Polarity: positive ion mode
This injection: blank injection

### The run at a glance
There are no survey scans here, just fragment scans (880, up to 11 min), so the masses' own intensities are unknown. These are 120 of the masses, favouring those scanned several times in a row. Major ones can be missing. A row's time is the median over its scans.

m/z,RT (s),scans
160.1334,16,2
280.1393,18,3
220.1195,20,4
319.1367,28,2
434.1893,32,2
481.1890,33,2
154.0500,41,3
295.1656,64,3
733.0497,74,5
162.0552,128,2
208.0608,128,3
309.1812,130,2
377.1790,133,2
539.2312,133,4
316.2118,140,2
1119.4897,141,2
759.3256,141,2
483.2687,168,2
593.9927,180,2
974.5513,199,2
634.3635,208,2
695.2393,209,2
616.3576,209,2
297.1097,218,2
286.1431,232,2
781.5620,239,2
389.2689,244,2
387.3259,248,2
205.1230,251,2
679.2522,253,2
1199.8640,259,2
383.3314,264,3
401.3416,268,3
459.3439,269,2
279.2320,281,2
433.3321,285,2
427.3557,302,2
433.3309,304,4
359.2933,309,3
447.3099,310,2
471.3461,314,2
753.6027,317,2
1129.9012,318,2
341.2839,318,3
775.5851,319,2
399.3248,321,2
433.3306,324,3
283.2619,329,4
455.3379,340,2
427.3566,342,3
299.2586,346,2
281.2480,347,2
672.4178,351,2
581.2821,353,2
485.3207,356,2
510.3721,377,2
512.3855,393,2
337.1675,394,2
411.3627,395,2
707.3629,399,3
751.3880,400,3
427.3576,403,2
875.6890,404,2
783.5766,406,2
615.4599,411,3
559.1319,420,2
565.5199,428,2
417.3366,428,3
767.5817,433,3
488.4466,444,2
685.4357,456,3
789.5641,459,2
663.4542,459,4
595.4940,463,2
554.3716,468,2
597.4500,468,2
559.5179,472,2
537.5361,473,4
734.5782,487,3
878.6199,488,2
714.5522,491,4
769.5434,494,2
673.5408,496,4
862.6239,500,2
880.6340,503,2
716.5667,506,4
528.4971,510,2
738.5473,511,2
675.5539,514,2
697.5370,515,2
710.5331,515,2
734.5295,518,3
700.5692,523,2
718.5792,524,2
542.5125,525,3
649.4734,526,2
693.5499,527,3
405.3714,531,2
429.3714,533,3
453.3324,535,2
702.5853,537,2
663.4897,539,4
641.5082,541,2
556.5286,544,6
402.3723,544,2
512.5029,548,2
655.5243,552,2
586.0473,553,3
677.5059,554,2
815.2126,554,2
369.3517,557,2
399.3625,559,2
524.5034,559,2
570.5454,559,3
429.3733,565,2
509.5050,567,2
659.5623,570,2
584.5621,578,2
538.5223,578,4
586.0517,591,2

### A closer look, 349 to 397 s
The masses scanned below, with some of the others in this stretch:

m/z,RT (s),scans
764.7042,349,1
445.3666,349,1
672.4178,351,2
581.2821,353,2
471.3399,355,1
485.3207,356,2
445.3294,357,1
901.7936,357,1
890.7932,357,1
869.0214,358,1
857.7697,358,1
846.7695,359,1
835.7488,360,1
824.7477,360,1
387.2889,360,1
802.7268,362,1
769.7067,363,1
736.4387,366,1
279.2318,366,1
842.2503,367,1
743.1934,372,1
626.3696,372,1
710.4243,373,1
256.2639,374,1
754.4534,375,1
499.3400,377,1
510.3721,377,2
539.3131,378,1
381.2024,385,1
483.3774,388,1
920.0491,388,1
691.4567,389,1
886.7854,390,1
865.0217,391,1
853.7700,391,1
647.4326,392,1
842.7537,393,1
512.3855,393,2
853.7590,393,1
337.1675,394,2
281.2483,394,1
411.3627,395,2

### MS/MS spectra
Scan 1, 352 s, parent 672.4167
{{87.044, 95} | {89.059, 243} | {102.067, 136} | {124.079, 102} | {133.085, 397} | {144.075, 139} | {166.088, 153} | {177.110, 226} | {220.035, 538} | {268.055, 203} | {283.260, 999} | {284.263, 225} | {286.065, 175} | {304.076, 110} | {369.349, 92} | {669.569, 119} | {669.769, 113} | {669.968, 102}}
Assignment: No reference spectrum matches. No formula scored well. Low-mass fragments fit 144.075 C5H10N3O2+, 89.059 C4H9O2+, 87.044 C4H7O2+. Commonly read as 89.059 (polyethylene glycol unit), though other structures fit.

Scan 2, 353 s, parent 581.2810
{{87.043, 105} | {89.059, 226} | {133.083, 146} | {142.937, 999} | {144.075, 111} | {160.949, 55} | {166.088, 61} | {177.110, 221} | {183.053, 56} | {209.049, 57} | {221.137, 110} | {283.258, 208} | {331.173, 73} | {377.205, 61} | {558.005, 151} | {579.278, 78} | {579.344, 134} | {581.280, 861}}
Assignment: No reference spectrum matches. No formula scored well. Low-mass fragments fit 89.059 C4H9O2+, 87.043 C4H7O2+. Commonly read as 89.059 (polyethylene glycol unit), though other structures fit.

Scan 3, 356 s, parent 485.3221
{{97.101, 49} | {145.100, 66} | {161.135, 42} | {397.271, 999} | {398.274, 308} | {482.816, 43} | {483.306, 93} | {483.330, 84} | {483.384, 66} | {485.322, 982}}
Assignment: Ion C28H46NaO5+, likely [M+Na]+ of C28H46O5; structure open. Confidence 0.93.
Possible structures for C28H46O5 [M+Na]+ (probability): CCCC(=O)OC1CCC2(C)C(C1)CC(O)C1C2CCC2(C)C(C(C)CCC(=O)O)CCC12 (in silico) (6%) | CC(CCC(=O)OCC=CCO)C1CCC2C3CCC4CC(O)CCC4(C)C3CC(O)C12C (4%) | CCCC(=O)OC1CCC2(C)C(CCC3C2CC(O)C2(C)C(C(C)CCC(=O)O)CCC32)C1 (in silico) (4%) | other (86%)
Peak assignments: 97.101 C7H13+ | 485.322 precursor

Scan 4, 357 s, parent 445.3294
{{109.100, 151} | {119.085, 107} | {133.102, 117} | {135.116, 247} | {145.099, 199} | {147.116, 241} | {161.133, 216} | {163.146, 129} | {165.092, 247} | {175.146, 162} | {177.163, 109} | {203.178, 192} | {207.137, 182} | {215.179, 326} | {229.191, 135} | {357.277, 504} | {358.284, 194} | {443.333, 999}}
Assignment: Ion formula probably C28H45O4+. Confidence 0.90. Class: Steroids and steroid derivatives. This scan alone may not settle the call.
Peak assignments: 109.100 C8H13+ | 119.085 C9H11+ | 133.102 C10H13+ | 135.116 C10H15+ | 147.116 C11H15+ | 161.133 C12H17+ | 165.092 C10H13O2+ | 177.163 C13H21+ | 203.178 C15H23+ | 207.137 C13H19O2+ | 215.179 C16H23+ | 357.277 C24H37O2+ loss of C4H8O2

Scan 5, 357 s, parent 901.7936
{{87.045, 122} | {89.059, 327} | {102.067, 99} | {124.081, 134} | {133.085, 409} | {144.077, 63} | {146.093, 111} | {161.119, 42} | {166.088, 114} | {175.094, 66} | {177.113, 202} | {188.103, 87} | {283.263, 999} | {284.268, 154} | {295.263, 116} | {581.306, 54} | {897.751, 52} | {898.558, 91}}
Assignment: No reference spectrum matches. No formula scored well. Low-mass fragments fit 89.059 C4H9O2+, 87.045 C4H7O2+. Commonly read as 89.059 (polyethylene glycol unit), though other structures fit.

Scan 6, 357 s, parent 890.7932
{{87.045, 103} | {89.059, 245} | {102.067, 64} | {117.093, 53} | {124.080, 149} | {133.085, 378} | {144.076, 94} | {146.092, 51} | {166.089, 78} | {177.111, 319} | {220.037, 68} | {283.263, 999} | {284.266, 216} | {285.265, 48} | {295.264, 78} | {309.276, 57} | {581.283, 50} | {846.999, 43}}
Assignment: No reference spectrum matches. No formula scored well. Low-mass fragments fit 89.059 C4H9O2+, 87.045 C4H7O2+. Commonly read as 89.059 (polyethylene glycol unit), though other structures fit.

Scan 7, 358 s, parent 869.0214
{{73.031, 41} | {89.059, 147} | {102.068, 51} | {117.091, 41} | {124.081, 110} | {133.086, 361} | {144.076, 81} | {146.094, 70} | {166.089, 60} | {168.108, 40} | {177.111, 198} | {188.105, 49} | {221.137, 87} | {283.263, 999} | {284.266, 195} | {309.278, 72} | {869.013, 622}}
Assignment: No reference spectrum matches. No formula scored well. Low-mass fragments fit 144.076 C5H10N3O2+, 89.059 C4H9O2+.

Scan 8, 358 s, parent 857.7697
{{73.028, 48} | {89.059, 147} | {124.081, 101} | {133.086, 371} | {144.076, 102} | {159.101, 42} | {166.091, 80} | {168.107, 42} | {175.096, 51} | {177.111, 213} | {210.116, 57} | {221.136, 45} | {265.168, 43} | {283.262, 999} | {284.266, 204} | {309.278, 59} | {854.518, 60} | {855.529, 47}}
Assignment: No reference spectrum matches. No formula scored well. Low-mass fragments fit 144.076 C5H10N3O2+, 89.059 C4H9O2+.

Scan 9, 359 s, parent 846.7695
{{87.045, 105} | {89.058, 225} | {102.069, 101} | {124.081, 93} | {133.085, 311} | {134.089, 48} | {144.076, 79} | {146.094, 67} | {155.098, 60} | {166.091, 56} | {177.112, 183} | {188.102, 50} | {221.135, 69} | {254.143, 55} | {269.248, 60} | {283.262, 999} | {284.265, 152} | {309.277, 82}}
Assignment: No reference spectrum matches. No formula scored well. Low-mass fragments fit 89.058 C4H9O2+, 87.045 C4H7O2+. Commonly read as 89.058 (polyethylene glycol unit), though other structures fit.

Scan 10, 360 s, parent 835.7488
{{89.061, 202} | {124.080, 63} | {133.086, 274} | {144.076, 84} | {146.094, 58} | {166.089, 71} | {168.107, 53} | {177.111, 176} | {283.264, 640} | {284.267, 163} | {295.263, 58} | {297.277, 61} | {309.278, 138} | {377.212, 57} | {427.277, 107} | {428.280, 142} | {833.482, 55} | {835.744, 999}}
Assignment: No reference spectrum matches. No formula scored well. Low-mass fragments fit 144.076 C5H10N3O2+, 89.061 C4H9O2+. Commonly read as 89.061 (polyethylene glycol unit), though other structures fit.

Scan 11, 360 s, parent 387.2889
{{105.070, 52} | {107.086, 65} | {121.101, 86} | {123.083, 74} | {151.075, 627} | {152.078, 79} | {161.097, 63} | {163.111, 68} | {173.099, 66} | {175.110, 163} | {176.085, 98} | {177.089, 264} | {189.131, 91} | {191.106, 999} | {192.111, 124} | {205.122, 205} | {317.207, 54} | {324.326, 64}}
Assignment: Ion formula probably C25H39O3+. Confidence 0.78.
Possible structures (probability): 11'-Carboxy-gamma-chromanol, Cc1c(O)cc2c(c1C)OC(C)(CCCC(C)CCCC(C)CCC(=O)O)CC2 as [M+H-H2O]+ (11%) | CCCCCCCC=CCC1(C)CCc2c(C)c(OC(C)=O)c(C)c(C)c2O1 as [M+H]+ (10%) | CC(=O)C(C)CCCC(C)=CCCC1(C)CCc2c(C)c(O)c(C)c(C)c2O1 as [M+H]+ (6%) | other (73%)
Peak assignments: 105.070 C8H9+ | 107.086 C8H11+ | 121.101 C9H13+ | 151.075 C9H11O2+ | 161.097 C11H13O+ | 163.111 C11H15O+ | 191.106 C12H15O2+ | 205.122 C13H17O2+

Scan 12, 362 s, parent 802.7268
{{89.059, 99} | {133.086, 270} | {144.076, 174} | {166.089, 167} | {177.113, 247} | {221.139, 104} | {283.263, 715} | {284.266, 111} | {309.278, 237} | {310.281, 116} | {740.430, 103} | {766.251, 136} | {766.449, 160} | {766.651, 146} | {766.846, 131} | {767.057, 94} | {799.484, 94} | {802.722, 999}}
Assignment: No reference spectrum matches. No formula scored well. Low-mass fragments fit 89.059 C4H9O2+.

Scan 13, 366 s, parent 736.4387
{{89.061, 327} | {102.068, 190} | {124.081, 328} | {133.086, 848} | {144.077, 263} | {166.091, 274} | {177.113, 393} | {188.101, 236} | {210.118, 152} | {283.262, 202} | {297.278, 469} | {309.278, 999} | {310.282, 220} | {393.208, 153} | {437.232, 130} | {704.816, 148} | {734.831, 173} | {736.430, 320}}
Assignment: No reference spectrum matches. No formula scored well. Low-mass fragments fit 89.061 C4H9O2+. Commonly read as 89.061 (polyethylene glycol unit), though other structures fit.

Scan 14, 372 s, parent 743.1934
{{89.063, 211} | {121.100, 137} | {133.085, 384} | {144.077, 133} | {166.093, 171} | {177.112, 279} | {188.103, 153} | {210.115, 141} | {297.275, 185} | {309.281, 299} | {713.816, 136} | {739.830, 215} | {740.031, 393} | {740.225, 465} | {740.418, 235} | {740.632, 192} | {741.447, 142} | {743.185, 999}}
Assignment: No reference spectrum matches. No formula scored well.

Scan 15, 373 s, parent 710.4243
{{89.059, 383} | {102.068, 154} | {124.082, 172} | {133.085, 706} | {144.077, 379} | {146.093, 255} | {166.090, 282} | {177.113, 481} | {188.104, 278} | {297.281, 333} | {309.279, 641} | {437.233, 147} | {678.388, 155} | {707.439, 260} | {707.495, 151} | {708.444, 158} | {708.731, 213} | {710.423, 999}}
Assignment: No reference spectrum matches. No formula scored well. Low-mass fragments fit 89.059 C4H9O2+. Commonly read as 89.059 (polyethylene glycol unit), though other structures fit.

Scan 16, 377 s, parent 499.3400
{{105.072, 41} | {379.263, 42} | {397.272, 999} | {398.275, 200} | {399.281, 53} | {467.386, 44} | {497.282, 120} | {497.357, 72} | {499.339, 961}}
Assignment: Ion C29H48NaO5+, likely [M+Na]+ of C29H48O5; structure open. Another ion of the same compound would help confirm this. Confidence 0.71.

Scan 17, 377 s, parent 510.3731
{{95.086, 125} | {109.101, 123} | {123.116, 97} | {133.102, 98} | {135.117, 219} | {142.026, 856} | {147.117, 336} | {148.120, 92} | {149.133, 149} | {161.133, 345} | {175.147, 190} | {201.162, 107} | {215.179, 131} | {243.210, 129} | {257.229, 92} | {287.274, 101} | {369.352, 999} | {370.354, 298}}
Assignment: [M+H]+ of C29H52NO4P; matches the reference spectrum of C(CCC(C)C)C(C)C1CCC2C3CC=C4CC(OP(=O)(O)OCCN)CCC4(C)C3CCC12C.
Peak assignments: 95.086 C7H11+ | 109.101 C8H13+ | 123.116 C9H15+ | 133.102 C10H13+ | 135.117 C10H15+ | 142.026 C2H9NO4P+ | 147.117 C11H15+ | 149.133 C11H17+ | 161.133 C12H17+ | 175.147 C13H19+ | 201.162 C15H21+ | 215.179 C16H23+ | 243.210 C18H27+ | 287.274 C21H35+ | 369.352 C27H45+ (*C1CCC2(C)C(=CCC3C2CCC2(C)C(C(C)CCCC(C)C)CCC32)C1)

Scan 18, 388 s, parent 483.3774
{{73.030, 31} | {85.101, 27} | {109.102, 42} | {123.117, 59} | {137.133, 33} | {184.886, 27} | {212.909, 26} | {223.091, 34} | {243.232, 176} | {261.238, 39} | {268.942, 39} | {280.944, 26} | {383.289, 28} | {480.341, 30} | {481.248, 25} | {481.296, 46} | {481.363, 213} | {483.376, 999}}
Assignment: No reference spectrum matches. Formula candidates: C27H51N2O5+ 0.13. Low-mass fragments fit 137.133 C10H17+, 123.117 C9H15+, 109.102 C8H13+, 85.101 C6H13+, 73.030 C3H5O2+.

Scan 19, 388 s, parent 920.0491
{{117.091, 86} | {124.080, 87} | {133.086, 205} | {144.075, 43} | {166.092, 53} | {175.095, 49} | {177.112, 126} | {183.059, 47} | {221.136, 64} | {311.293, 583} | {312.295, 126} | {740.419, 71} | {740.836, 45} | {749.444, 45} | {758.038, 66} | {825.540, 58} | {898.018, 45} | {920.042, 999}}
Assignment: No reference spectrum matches. No formula scored well.

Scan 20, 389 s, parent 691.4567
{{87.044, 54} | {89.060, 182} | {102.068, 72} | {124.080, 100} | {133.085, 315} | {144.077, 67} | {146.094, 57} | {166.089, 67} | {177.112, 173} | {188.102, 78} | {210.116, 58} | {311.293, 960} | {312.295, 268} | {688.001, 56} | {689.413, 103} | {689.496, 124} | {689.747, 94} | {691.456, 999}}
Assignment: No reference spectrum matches. No formula scored well. Low-mass fragments fit 89.060 C4H9O2+, 87.044 C4H7O2+. Commonly read as 89.060 (polyethylene glycol unit), though other structures fit.

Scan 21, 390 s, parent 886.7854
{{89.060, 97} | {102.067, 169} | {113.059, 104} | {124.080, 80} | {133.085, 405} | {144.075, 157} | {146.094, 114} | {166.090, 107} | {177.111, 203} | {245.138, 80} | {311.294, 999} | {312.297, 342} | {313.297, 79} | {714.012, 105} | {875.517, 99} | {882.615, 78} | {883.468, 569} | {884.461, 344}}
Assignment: Ion formula probably C56H104NO6+.
Peak assignments: 113.059 C6H9O2+ | 245.138 C12H21O5+ | 311.294 C20H39O2+

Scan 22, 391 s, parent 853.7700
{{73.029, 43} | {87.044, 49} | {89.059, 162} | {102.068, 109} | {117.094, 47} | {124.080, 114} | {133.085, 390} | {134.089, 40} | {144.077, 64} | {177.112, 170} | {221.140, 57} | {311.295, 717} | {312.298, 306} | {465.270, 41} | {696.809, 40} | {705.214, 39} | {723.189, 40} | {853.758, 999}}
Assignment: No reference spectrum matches. No formula scored well. Low-mass fragments fit 89.059 C4H9O2+, 87.044 C4H7O2+, 73.029 C3H5O2+. Commonly read as 89.059 (polyethylene glycol unit), though other structures fit.

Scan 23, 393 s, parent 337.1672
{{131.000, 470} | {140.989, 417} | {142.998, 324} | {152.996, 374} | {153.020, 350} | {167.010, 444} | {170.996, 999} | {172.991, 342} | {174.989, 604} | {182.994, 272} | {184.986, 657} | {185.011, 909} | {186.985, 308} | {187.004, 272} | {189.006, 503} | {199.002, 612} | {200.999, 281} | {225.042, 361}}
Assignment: Likely metal adduct ion. Confidence 0.62.

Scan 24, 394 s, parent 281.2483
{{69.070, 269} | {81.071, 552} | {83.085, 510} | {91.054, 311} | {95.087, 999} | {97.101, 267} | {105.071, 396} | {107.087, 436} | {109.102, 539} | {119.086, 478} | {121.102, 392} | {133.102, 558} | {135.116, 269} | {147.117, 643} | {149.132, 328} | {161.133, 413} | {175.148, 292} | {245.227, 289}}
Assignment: Tentatively the lipid FA 18:1;O (C18H34O3, [M+H-H2O]+). Confidence 0.56.
Peak assignments: 69.070 C5H9+ | 81.071 C6H9+ | 83.085 C6H11+ | 91.054 C7H7+ | 95.087 C7H11+ | 97.101 C7H13+ | 105.071 C8H9+ | 107.087 C8H11+ | 109.102 C8H13+ | 119.086 C9H11+ | 121.102 C9H13+ | 133.102 C10H13+ | 135.116 C10H15+ | 147.117 C11H15+ | 149.132 C11H17+ | 245.227 C18H29+ loss of 2 H2O

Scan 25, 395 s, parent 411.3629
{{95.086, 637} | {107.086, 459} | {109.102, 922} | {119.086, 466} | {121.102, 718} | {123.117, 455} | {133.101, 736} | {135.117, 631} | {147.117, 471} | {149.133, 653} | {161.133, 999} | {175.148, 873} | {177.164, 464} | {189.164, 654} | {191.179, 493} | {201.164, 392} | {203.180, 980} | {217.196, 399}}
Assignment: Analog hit: Soyaspongenol C | CC1(C)C=CC2(C)CCC3(C)C(=CCC4C5(C)CCC(O)C(C)(CO)C5CCC43C)C2C1 | [M+H]+ | delta -30.0106 | -CH2O. That gives C29H46O ([M+H]+). The formula is firmer than the structure.
Peak assignments: 95.086 C7H11+ | 107.086 C8H11+ | 109.102 C8H13+ | 119.086 C9H11+ | 121.102 C9H13+ | 123.117 C9H15+ | 133.101 C10H13+ | 135.117 C10H15+ | 147.117 C11H15+ | 149.133 C11H17+ | 161.133 C12H17+ | 175.148 C13H19+ | 177.164 C13H21+ | 189.164 C14H21+ | 191.179 C14H23+ | 201.164 C15H21+ | 203.180 C15H23+ | 217.196 C16H25+

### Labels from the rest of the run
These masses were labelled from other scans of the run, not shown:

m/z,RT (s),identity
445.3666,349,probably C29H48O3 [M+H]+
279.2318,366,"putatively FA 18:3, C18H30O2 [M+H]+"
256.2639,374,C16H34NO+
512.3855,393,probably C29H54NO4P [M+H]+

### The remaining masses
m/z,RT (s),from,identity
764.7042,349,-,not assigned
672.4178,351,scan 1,not assigned
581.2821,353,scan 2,not assigned
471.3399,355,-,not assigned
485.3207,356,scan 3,probably C28H46O5 [M+Na]+
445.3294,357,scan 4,tentatively C28H45O4+
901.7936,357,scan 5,not assigned
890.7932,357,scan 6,not assigned
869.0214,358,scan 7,not assigned
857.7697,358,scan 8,not assigned
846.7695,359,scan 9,not assigned
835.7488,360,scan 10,not assigned
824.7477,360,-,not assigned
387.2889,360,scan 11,tentatively C25H39O3+
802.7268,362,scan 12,not assigned
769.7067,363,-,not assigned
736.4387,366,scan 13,not assigned
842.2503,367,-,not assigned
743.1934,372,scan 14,not assigned
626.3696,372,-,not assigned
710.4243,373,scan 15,not assigned
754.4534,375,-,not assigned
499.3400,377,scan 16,probably C29H48O5 [M+Na]+
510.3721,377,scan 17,"putatively CC(C)CCCC(C)C1CCC2C3CC=C4CC(OP(=O)(O)OCCN)CCC4(C)C3CCC12C, C29H52NO4P [M+H]+"
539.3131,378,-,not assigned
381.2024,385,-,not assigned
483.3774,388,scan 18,not assigned
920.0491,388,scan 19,not assigned
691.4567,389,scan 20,not assigned
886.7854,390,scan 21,tentatively C56H104NO6+
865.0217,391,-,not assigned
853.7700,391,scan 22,not assigned
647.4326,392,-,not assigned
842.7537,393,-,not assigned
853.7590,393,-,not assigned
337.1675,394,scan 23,probably a metal adduct ion
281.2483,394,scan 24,"tentatively FA 18:1;O, C18H34O3 [M+H-H2O]+"
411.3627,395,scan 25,probably C29H46O [M+H]+